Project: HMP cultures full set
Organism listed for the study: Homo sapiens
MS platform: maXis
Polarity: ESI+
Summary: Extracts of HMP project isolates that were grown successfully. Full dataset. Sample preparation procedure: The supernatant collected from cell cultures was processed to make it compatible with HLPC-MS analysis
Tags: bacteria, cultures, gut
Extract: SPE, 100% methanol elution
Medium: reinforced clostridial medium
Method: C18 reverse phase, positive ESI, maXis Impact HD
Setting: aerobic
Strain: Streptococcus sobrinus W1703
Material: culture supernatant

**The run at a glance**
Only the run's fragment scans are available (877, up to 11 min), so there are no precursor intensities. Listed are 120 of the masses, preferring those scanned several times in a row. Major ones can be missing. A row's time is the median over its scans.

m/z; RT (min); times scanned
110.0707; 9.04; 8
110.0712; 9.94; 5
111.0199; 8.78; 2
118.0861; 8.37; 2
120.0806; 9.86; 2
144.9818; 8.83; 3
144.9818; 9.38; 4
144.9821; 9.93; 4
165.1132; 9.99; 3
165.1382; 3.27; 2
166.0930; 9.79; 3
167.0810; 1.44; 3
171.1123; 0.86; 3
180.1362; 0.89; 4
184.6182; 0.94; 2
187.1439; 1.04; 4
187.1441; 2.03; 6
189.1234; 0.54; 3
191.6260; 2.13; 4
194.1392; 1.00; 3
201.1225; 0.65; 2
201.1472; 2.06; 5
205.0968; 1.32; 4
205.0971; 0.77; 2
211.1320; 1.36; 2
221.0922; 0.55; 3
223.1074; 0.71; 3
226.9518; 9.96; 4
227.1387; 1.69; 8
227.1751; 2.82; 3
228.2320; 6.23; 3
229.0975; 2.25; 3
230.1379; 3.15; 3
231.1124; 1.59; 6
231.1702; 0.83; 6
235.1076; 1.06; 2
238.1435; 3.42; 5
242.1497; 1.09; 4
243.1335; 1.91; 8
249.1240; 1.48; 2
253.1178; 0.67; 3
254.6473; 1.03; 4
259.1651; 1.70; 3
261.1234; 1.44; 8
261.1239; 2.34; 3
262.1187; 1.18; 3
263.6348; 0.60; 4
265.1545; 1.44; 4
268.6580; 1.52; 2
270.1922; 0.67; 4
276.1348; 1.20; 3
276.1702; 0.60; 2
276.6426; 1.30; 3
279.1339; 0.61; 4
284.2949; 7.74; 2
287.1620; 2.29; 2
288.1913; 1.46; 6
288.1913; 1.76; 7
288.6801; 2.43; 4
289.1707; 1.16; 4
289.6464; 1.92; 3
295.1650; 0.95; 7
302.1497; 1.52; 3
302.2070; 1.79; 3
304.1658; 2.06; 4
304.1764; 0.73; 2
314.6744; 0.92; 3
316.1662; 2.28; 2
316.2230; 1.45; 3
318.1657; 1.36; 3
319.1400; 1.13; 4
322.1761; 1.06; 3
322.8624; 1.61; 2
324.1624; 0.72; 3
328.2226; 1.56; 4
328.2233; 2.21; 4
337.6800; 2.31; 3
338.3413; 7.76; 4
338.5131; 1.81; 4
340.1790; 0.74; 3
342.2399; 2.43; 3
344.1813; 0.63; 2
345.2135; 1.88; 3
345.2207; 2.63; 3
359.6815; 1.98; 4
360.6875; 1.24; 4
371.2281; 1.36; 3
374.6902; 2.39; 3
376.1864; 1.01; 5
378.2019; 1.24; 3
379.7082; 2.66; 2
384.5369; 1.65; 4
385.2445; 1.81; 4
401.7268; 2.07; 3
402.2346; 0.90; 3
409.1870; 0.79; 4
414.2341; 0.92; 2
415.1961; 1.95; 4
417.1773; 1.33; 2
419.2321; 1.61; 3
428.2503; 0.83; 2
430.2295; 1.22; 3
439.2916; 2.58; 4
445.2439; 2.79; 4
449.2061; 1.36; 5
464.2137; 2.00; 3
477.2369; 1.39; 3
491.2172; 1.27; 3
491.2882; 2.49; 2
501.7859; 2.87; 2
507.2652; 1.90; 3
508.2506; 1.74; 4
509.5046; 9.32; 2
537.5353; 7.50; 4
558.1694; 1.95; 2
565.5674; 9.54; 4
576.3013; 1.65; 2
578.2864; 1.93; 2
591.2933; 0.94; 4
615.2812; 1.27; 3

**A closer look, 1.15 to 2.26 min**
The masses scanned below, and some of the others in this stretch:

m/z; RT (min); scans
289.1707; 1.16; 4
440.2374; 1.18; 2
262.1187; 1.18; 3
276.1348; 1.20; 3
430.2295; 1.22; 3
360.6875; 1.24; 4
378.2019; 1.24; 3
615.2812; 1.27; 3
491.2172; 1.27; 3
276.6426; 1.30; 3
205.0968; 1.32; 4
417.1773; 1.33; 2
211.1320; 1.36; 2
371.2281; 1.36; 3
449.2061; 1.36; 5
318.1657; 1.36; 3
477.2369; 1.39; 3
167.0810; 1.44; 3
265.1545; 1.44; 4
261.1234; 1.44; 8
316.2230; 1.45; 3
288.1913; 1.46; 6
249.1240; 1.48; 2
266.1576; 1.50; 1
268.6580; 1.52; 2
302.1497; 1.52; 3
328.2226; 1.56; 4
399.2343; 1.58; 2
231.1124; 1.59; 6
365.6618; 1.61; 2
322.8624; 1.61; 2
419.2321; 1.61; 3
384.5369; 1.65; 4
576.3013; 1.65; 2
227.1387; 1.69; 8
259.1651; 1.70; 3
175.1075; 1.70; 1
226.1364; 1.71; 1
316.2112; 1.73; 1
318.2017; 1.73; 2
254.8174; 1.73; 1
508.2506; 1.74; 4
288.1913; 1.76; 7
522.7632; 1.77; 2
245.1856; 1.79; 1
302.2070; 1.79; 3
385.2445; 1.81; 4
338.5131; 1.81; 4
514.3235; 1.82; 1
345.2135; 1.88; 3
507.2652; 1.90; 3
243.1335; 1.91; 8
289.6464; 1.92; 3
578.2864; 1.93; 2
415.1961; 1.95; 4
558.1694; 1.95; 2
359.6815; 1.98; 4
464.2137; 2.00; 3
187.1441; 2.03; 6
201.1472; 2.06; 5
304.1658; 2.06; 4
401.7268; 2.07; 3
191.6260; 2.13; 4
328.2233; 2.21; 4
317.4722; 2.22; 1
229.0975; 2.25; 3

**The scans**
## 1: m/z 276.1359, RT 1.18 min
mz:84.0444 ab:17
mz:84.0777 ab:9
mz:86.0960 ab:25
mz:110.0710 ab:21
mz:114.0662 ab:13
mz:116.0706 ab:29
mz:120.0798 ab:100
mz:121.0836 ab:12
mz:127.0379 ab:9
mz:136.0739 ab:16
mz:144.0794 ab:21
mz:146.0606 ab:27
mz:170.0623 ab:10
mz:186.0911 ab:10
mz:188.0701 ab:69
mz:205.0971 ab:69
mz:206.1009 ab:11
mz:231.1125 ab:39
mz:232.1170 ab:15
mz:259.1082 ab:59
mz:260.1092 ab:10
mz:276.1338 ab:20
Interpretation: Ion formula C14H18N3O3+; adduct and structure open.

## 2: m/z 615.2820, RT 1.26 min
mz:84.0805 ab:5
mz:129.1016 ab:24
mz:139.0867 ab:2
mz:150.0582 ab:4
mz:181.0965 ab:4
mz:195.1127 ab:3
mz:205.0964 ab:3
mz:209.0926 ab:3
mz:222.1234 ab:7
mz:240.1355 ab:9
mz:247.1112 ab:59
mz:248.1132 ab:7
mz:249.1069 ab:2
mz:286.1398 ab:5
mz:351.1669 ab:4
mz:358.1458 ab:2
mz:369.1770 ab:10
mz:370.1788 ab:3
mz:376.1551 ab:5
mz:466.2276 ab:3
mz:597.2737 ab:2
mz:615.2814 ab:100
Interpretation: Fragment formulas: 222.1234 C11H16N3O2+, 181.0965 C9H13N2O2+, 150.0582 C5H12NO2S+, 84.0805 C5H10N+. Ion C26H43N6O9S+, likely [M+H]+ of C26H42N6O9S; structure open. Likely class: Polypeptides.
Ranked candidates for C26H42N6O9S [M+H]+: CSCCC(NC(=O)C1CCCN1C(=O)C(CCC(=O)O)NC(=O)C(CCCCN)NC(=O)C1CCC(=O)N1)C(=O)O (in silico): 0.23; none of these: 0.77

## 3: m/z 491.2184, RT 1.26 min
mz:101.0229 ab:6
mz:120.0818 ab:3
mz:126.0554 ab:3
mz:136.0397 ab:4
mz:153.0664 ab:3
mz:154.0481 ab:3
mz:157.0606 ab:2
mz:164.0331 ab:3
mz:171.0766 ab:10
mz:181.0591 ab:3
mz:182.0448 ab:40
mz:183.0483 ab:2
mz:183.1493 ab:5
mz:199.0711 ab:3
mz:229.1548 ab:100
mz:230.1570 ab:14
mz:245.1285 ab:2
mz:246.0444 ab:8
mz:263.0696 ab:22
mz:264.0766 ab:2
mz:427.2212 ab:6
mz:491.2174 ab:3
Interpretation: Ion C20H35N4O8S+, likely [M+H]+ of C20H34N4O8S; structure open.

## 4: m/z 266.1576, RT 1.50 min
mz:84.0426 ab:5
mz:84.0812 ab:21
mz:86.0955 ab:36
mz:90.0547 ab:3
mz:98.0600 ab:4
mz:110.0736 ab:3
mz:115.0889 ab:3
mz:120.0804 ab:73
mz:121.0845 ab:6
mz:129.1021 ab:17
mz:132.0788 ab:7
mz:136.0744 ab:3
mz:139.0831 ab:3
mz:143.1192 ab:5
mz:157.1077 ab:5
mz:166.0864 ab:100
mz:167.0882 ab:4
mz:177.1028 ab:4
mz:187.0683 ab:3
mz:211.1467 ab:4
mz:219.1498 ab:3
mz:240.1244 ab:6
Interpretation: Best ion formula, uncertain: C14H21N2O3+. The selected precursor is its M+1 isotope peak.

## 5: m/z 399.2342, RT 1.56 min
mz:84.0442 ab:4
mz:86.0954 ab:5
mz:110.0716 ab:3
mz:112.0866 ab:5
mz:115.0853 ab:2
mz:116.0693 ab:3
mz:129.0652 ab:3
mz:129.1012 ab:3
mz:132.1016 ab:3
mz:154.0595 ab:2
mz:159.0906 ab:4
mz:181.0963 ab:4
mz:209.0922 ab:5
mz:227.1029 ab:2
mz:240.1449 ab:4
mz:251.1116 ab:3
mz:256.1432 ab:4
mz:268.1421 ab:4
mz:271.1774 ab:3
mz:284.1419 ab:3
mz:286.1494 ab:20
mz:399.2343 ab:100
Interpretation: Assigned ions: 286.1494 C11H20N5O4+, 209.0922 C10H13N2O3+. Ion C17H31N6O5+, likely [M+H]+ of C17H30N6O5; structure open.

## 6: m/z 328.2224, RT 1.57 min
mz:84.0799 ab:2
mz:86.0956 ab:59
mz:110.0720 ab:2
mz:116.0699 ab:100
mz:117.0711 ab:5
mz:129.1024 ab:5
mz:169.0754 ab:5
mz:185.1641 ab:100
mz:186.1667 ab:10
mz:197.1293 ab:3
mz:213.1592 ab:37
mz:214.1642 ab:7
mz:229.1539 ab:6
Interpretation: Ion C16H30N3O4+, likely [M+H]+ of C16H29N3O4; structure open.
Ranked candidates for C16H29N3O4 [M+H]+: Ile-Val-Pro, CCC(C)C(N)C(=O)NC(C(=O)N1CCCC1C(=O)O)C(C)C: 0.10; Val-Ile-Pro, CCC(C)C(NC(=O)C(N)C(C)C)C(=O)N1CCCC1C(=O)O: 0.08; Leu-Val-Pro, CC(C)CC(N)C(=O)NC(C(=O)N1CCCC1C(=O)O)C(C)C: 0.06; Val-Leu-Pro, CC(C)CC(NC(=O)C(N)C(C)C)C(=O)N1CCCC1C(=O)O: 0.04; none of these: 0.72

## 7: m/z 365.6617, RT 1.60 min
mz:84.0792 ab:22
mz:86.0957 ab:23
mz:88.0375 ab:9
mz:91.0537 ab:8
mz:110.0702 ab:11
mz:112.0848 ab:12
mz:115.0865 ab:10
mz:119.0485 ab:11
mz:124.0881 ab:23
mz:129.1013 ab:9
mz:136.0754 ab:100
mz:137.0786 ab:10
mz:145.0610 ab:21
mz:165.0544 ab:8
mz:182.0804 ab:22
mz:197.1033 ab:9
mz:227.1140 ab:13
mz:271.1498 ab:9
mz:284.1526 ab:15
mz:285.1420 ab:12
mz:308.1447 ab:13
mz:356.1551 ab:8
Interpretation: Low-mass fragments fit 115.0865 C5H11N2O+, 91.0537 C7H7+, 86.0957 C5H12N+, 84.0792 C5H10N+.

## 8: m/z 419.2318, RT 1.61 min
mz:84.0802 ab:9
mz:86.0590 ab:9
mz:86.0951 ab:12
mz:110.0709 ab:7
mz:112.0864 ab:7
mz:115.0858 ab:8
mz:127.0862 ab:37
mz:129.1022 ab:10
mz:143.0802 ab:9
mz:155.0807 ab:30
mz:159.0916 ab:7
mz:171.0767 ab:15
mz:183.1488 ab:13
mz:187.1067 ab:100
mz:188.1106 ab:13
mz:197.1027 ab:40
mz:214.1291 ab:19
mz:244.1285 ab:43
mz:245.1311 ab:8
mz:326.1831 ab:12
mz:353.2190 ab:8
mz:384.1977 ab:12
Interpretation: Low-mass fragments fit 115.0858 C5H11N2O+, 86.0951 C5H12N+, 86.0590 C4H8NO+, 84.0802 C5H10N+.

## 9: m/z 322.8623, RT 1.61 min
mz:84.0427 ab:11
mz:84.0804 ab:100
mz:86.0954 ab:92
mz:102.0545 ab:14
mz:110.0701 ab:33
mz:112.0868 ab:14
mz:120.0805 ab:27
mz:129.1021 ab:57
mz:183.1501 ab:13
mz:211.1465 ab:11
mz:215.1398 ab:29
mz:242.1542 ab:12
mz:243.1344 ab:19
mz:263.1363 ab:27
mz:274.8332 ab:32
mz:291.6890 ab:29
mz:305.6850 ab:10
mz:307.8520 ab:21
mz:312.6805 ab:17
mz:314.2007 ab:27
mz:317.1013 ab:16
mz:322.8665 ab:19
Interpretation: Low-mass fragments fit 102.0545 C4H8NO2+, 86.0954 C5H12N+, 84.0804 C5H10N+.

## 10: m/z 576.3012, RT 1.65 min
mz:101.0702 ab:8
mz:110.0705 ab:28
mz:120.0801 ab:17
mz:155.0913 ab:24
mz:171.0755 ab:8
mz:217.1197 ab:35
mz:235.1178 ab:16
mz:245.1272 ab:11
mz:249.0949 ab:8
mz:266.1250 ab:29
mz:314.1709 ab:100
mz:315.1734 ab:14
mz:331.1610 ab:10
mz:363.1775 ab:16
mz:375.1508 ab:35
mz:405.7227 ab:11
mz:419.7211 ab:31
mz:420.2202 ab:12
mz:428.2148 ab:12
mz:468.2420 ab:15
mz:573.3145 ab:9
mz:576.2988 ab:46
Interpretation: Low-mass fragments fit 101.0702 C4H9N2O+.

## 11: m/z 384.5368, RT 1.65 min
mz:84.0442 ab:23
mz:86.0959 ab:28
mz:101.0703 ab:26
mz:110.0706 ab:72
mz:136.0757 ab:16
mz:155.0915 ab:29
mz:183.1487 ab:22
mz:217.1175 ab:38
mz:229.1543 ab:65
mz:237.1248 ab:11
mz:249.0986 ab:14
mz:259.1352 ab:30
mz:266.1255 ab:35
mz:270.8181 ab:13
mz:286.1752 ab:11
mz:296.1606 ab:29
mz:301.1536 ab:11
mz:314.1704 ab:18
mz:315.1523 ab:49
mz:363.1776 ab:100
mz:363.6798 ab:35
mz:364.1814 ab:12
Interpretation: Low-mass fragments fit 136.0757 C8H10NO+, 101.0703 C4H9N2O+, 86.0959 C5H12N+, 84.0442 C4H6NO+.

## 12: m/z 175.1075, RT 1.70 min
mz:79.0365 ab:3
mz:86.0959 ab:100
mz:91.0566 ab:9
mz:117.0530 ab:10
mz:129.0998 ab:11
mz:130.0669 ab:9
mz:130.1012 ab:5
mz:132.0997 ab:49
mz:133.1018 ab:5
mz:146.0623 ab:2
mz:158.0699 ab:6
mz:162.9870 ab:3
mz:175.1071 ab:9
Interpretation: Best ion formula, uncertain: C7H15N2O3+. Possibly formed in the source.

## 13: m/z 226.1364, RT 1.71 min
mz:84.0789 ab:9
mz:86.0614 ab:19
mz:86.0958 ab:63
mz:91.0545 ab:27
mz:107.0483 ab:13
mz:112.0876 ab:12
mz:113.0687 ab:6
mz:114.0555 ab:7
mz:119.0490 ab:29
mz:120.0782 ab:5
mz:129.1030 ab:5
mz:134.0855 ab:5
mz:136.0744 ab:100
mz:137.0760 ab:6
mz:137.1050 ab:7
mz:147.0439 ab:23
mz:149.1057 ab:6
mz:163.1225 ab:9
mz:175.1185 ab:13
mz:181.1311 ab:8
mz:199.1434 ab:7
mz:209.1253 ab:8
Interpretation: Low-mass fragments fit 91.0545 C7H7+, 86.0958 C5H12N+.

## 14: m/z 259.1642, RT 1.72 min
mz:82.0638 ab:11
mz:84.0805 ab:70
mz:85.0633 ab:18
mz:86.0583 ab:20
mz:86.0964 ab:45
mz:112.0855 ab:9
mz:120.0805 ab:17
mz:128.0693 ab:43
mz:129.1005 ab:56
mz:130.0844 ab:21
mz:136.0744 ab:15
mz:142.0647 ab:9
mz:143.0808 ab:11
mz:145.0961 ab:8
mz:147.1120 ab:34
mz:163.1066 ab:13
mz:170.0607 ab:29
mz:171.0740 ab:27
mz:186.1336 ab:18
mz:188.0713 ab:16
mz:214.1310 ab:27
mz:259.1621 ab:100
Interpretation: Ion C12H23N2O4+, likely [M+H]+ of C12H22N2O4; structure open. This scan alone may not settle the call.
Ranked candidates for C12H22N2O4 [M+H]+: CC(=O)CCCC(=O)NC(CCCCN)C(=O)O (in silico): 0.11; CCC(C)C(=O)C(=O)NC(CCCCN)C(=O)O (in silico): 0.03; none of these: 0.86

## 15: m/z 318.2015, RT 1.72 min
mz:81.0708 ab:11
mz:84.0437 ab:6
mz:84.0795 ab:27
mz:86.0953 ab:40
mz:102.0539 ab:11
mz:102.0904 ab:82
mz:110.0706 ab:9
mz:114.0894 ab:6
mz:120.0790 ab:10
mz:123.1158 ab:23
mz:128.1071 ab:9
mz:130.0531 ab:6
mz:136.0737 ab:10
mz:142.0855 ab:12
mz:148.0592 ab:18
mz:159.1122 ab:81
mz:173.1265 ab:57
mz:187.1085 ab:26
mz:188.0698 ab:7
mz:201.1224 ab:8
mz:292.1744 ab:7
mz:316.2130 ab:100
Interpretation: Ion C14H28N3O5+, likely [M+H]+ of C14H27N3O5; structure open.
Ranked candidates for C14H27N3O5 [M+H]+: Ser-Ile-Val, CCC(C)C(NC(=O)C(N)CO)C(=O)NC(C(=O)O)C(C)C: 0.10; Ser-Leu-Val, CC(C)CC(NC(=O)C(N)CO)C(=O)NC(C(=O)O)C(C)C: 0.08; none of these: 0.82

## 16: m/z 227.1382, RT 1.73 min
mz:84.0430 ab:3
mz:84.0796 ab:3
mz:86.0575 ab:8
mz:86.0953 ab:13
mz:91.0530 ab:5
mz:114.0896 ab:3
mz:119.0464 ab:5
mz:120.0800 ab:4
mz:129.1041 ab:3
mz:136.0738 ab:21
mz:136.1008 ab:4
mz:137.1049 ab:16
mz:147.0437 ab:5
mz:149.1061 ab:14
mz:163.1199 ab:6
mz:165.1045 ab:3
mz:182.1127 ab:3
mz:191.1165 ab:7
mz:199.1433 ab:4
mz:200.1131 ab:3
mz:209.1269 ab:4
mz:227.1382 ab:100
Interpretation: Precursor loses H2O to 209.1269, CO to 199.1433, 2 H2O to 191.1165, C3H9NO2 to 136.0738. Peaks explained: 209.1269 C11H17N2O2+, 199.1433 C10H19N2O2+, 191.1165 C11H15N2O+, 149.1061 C9H13N2+, 91.0530 C7H7+, 86.0953 C5H12N+. Best ion formula, uncertain: C11H19N2O3+.

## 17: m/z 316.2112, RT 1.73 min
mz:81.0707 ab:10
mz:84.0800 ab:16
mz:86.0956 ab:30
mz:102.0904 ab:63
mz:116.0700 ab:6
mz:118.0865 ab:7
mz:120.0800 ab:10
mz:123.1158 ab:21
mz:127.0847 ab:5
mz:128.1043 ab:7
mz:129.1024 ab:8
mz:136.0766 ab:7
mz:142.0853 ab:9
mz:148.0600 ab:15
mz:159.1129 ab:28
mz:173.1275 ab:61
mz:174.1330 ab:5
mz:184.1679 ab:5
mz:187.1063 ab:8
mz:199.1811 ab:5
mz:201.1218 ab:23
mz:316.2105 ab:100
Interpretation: Best ion formula, uncertain: C16H30NO5+.
Ranked candidates for C16H29NO5 [M+H]+: COC(=O)CCC(=O)OCCN1C(C)(C)CC(O)CC1(C)C: 0.24; CC1(C)CC(OC(=O)CCCC(=O)O)CC(C)(C)N1CCO (in silico): 0.05; C=C(CC(=O)OC)OOCCN1C(C)(C)CC(O)CC1(C)C: 0.04; none of these: 0.67

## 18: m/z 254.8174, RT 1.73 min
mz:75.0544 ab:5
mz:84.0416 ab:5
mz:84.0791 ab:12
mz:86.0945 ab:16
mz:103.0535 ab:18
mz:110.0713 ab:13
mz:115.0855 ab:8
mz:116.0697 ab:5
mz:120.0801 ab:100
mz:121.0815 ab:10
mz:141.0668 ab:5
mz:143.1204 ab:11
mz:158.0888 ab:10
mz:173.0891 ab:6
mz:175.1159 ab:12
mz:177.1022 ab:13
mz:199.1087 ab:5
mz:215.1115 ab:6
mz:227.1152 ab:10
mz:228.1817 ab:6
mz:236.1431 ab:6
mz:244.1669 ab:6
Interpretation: Not annotated.

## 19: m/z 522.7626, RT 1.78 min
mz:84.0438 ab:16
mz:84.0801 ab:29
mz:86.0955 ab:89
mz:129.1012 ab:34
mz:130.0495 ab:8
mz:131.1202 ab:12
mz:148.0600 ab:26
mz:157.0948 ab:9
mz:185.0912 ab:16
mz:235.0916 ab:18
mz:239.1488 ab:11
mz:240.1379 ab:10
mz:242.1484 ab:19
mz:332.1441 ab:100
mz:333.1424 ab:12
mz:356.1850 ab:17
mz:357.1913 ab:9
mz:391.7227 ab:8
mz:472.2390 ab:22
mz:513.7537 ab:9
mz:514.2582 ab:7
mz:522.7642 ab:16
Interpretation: Low-mass fragments fit 130.0495 C5H8NO3+, 86.0955 C5H12N+, 84.0801 C5H10N+, 84.0438 C4H6NO+.

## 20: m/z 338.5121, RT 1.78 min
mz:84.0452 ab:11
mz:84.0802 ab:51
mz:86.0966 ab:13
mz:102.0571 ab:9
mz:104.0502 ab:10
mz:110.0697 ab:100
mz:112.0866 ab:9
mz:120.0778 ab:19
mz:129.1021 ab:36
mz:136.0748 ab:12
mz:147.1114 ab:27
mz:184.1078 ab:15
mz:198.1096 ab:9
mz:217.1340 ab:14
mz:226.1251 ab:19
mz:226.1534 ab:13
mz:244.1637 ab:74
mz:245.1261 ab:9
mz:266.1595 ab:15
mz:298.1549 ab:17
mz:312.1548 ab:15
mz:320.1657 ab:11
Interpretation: Low-mass fragments fit 104.0502 C7H6N+, 86.0966 C5H12N+, 84.0802 C5H10N+, 84.0452 C4H6NO+.

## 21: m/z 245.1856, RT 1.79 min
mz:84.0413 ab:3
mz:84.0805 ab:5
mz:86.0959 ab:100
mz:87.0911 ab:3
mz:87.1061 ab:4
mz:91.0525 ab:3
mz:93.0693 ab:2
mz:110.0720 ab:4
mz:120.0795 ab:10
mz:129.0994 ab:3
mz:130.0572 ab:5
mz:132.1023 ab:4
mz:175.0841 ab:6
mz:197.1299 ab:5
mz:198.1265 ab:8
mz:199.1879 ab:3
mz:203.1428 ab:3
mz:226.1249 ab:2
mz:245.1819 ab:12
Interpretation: Ion C12H25N2O3+, likely [M+H]+ of C12H24N2O3; structure open. This scan alone may not settle the call.
Ranked candidates for C12H24N2O3 [M+H]+: Leucylleucine, CC(C)CC(N)C(=O)NC(CC(C)C)C(=O)O: 0.21; H-Leu-Ile-OH, CCC(C)C(NC(=O)C(N)CC(C)C)C(=O)O: 0.07; H-Ile-Leu-OH, CCC(C)C(N)C(=O)NC(CC(C)C)C(=O)O: 0.03; none of these: 0.69

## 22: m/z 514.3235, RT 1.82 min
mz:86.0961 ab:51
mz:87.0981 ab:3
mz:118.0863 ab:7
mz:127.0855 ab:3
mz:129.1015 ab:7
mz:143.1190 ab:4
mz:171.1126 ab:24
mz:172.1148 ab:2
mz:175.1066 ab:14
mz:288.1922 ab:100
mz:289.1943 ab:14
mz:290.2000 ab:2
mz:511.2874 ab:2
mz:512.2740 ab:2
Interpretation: Low-mass fragments fit 118.0863 C5H12NO2+, 86.0961 C5H12N+.

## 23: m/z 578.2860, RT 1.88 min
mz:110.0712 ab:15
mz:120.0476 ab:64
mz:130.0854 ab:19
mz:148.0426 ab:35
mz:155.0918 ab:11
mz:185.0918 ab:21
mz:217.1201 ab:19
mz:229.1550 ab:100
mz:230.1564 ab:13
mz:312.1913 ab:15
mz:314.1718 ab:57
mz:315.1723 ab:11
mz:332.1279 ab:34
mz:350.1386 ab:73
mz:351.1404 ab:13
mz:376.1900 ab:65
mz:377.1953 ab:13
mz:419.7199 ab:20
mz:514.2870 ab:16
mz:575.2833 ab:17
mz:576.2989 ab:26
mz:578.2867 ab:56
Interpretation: Peaks explained: 350.1386 C13H24N3O6S+, 229.1550 C11H21N2O3+, 120.0476 C4H10NOS+. Ion C24H44N5O9S+, likely [M+H]+ of C24H43N5O9S; structure open.
Ranked candidates for C24H43N5O9S [M+H]+: CC(C)CC(NC(=O)C1CCCN1C(=O)C(CCS(C)=O)NC(=O)C(NC(=O)C(N)C(C)O)C(C)O)C(=O)O (in silico): 0.07; CCC(C)C(NC(=O)C1CCCN1C(=O)C(CCS(C)=O)NC(=O)C(NC(=O)C(N)C(C)O)C(C)O)C(=O)O (in silico): 0.03; none of these: 0.90

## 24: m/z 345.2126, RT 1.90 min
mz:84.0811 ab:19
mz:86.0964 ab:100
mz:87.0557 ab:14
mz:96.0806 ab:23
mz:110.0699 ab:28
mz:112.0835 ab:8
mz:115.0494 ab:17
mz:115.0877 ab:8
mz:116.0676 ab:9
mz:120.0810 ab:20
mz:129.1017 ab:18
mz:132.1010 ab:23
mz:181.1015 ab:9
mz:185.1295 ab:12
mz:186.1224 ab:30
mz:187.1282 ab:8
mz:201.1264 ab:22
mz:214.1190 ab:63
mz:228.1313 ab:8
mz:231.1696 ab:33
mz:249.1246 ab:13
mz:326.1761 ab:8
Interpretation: Best ion formula, uncertain: C15H29N4O5+.

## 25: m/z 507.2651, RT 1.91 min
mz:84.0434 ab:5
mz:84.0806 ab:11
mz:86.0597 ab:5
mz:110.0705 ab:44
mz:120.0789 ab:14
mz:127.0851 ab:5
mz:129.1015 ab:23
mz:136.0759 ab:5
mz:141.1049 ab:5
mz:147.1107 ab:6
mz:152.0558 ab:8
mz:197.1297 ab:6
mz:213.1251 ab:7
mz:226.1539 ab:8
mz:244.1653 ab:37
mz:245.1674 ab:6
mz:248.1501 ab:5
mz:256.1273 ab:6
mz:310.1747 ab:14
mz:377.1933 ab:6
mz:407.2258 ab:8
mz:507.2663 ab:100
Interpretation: Low-mass fragments fit 136.0759 C8H10NO+, 86.0597 C4H8NO+, 84.0806 C5H10N+.

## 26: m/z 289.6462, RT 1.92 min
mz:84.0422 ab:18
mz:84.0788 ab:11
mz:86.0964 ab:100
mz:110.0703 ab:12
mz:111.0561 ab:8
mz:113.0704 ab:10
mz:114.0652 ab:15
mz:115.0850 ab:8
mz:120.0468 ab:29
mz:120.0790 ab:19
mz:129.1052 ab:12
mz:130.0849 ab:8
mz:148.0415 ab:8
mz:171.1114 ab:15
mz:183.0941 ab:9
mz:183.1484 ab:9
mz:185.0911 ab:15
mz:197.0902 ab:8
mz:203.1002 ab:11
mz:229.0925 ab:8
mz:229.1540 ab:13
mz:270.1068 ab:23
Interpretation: Low-mass fragments fit 86.0964 C5H12N+.

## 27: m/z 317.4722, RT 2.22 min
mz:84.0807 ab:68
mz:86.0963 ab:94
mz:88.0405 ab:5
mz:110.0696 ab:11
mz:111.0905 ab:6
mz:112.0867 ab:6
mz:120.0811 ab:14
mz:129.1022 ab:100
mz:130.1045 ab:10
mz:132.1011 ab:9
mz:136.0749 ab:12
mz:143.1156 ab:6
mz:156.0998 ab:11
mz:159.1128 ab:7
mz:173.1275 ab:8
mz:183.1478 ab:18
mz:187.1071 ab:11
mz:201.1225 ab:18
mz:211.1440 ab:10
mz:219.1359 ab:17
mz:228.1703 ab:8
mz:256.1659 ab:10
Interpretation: Low-mass fragments fit 86.0963 C5H12N+, 84.0807 C5H10N+.

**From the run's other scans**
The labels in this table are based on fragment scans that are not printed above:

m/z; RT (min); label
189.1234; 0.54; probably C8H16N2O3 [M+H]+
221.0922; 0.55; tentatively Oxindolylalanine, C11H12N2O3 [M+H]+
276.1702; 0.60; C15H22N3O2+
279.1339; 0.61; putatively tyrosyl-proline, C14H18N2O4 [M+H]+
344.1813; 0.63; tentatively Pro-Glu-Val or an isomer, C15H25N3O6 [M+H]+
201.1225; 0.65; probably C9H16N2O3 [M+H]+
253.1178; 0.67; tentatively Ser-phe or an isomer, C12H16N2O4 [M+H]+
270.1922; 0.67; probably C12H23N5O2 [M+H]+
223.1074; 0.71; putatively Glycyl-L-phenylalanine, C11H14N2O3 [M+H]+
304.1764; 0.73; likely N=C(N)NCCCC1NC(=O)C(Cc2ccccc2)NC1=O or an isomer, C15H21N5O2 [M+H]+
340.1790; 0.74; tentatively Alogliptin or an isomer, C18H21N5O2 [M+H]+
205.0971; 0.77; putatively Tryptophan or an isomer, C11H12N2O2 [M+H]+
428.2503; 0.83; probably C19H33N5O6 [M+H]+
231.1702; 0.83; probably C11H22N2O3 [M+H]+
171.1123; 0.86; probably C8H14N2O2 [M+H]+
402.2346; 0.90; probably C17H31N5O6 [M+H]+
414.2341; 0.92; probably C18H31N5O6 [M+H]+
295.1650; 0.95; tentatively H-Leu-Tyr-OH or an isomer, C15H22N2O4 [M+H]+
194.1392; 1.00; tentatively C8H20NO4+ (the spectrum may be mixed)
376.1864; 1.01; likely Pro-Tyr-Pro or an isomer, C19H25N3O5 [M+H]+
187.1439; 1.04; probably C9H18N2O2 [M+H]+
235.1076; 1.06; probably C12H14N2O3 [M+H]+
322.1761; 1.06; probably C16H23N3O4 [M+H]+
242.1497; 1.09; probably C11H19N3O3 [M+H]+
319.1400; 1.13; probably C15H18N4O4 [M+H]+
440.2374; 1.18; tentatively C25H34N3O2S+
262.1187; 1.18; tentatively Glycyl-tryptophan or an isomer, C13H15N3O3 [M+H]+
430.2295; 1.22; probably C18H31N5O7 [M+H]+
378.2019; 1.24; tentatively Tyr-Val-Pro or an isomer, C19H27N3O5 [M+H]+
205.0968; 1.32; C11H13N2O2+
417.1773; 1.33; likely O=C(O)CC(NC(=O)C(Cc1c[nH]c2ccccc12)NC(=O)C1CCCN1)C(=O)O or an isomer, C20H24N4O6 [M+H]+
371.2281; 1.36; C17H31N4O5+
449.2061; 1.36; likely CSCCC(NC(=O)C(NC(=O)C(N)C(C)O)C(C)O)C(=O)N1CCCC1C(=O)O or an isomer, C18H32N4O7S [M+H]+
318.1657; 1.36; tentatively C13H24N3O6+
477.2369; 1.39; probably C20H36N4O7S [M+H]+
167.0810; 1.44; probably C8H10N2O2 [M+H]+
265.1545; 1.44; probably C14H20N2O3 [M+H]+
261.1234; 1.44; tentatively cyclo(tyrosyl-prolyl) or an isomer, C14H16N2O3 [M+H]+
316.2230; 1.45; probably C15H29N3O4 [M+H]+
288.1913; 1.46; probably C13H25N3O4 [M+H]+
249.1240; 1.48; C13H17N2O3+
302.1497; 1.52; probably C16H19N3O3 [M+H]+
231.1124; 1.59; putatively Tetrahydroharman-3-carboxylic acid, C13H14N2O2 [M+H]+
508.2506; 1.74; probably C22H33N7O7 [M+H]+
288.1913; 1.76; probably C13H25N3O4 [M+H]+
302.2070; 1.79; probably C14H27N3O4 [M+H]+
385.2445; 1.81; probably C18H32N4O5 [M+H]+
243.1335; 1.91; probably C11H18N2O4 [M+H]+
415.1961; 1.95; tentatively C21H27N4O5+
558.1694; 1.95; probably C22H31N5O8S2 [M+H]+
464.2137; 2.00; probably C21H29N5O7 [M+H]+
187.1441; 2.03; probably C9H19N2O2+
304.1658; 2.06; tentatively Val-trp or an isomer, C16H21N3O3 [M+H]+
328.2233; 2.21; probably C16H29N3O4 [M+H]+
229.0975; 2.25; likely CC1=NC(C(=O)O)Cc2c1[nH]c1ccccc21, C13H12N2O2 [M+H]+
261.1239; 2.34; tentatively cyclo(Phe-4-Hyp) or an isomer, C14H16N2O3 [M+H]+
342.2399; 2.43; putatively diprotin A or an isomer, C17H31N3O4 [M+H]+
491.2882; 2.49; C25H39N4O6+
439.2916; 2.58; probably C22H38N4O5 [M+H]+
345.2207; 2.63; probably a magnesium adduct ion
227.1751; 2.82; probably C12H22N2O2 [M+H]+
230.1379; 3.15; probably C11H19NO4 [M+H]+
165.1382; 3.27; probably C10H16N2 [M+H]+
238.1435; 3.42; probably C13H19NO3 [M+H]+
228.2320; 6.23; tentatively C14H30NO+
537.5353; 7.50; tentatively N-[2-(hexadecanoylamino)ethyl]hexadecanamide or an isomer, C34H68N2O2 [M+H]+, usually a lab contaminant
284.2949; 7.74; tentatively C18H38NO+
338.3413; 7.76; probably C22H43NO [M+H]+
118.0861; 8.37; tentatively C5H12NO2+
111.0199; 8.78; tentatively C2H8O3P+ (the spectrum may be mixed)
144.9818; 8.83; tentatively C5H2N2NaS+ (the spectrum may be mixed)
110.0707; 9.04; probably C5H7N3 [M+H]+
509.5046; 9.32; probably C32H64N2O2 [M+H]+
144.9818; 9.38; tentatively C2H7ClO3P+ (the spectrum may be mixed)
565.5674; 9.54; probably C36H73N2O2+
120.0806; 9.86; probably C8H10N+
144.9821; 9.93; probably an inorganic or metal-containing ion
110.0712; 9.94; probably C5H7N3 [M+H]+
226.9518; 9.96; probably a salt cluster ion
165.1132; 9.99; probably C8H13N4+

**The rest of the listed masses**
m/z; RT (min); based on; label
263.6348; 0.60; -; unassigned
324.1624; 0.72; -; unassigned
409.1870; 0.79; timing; probably [2M+H]+ of the molecule that gives 205.0971 (putatively Tryptophan or an isomer)
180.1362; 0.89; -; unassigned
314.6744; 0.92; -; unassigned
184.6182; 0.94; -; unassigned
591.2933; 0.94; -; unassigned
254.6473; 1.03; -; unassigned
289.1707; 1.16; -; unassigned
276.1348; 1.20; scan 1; C14H18N3O3+
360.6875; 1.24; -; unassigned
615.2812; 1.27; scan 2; probably C26H42N6O9S [M+H]+
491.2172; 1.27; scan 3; probably C20H34N4O8S [M+H]+
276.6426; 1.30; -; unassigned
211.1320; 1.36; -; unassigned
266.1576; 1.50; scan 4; perhaps an isotope peak of C14H21N2O3+
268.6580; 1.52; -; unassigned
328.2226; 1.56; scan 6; probably C16H29N3O4 [M+H]+
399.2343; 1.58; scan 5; probably C17H30N6O5 [M+H]+
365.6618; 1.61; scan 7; unassigned
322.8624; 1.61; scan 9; unassigned
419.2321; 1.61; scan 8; unassigned
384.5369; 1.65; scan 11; unassigned
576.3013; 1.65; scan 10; unassigned
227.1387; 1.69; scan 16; tentatively C11H19N2O3+
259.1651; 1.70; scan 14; probably C12H22N2O4 [M+H]+
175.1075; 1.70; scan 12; tentatively C7H15N2O3+
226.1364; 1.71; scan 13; unassigned
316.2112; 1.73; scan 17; tentatively C16H30NO5+
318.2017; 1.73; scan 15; probably C14H27N3O5 [M+H]+
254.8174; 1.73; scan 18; unassigned
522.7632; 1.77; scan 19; unassigned
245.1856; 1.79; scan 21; probably C12H24N2O3 [M+H]+
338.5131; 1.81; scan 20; unassigned
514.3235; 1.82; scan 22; unassigned
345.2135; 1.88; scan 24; tentatively C15H29N4O5+
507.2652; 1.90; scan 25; unassigned
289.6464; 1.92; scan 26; unassigned
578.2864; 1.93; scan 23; probably C24H43N5O9S [M+H]+
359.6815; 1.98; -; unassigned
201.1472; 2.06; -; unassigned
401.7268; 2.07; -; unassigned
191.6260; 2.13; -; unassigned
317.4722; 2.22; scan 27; unassigned
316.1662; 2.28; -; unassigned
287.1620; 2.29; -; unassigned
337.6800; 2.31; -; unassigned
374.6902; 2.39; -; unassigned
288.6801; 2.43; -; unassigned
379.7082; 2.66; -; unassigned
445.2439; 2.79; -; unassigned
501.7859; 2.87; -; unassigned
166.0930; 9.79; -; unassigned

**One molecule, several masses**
- At 0.77 min, 2 masses probably come from one molecule, putatively Tryptophan or an isomer (C11H12N2O2): 205.0971 [M+H]+ and 409.1870 [2M+H]+.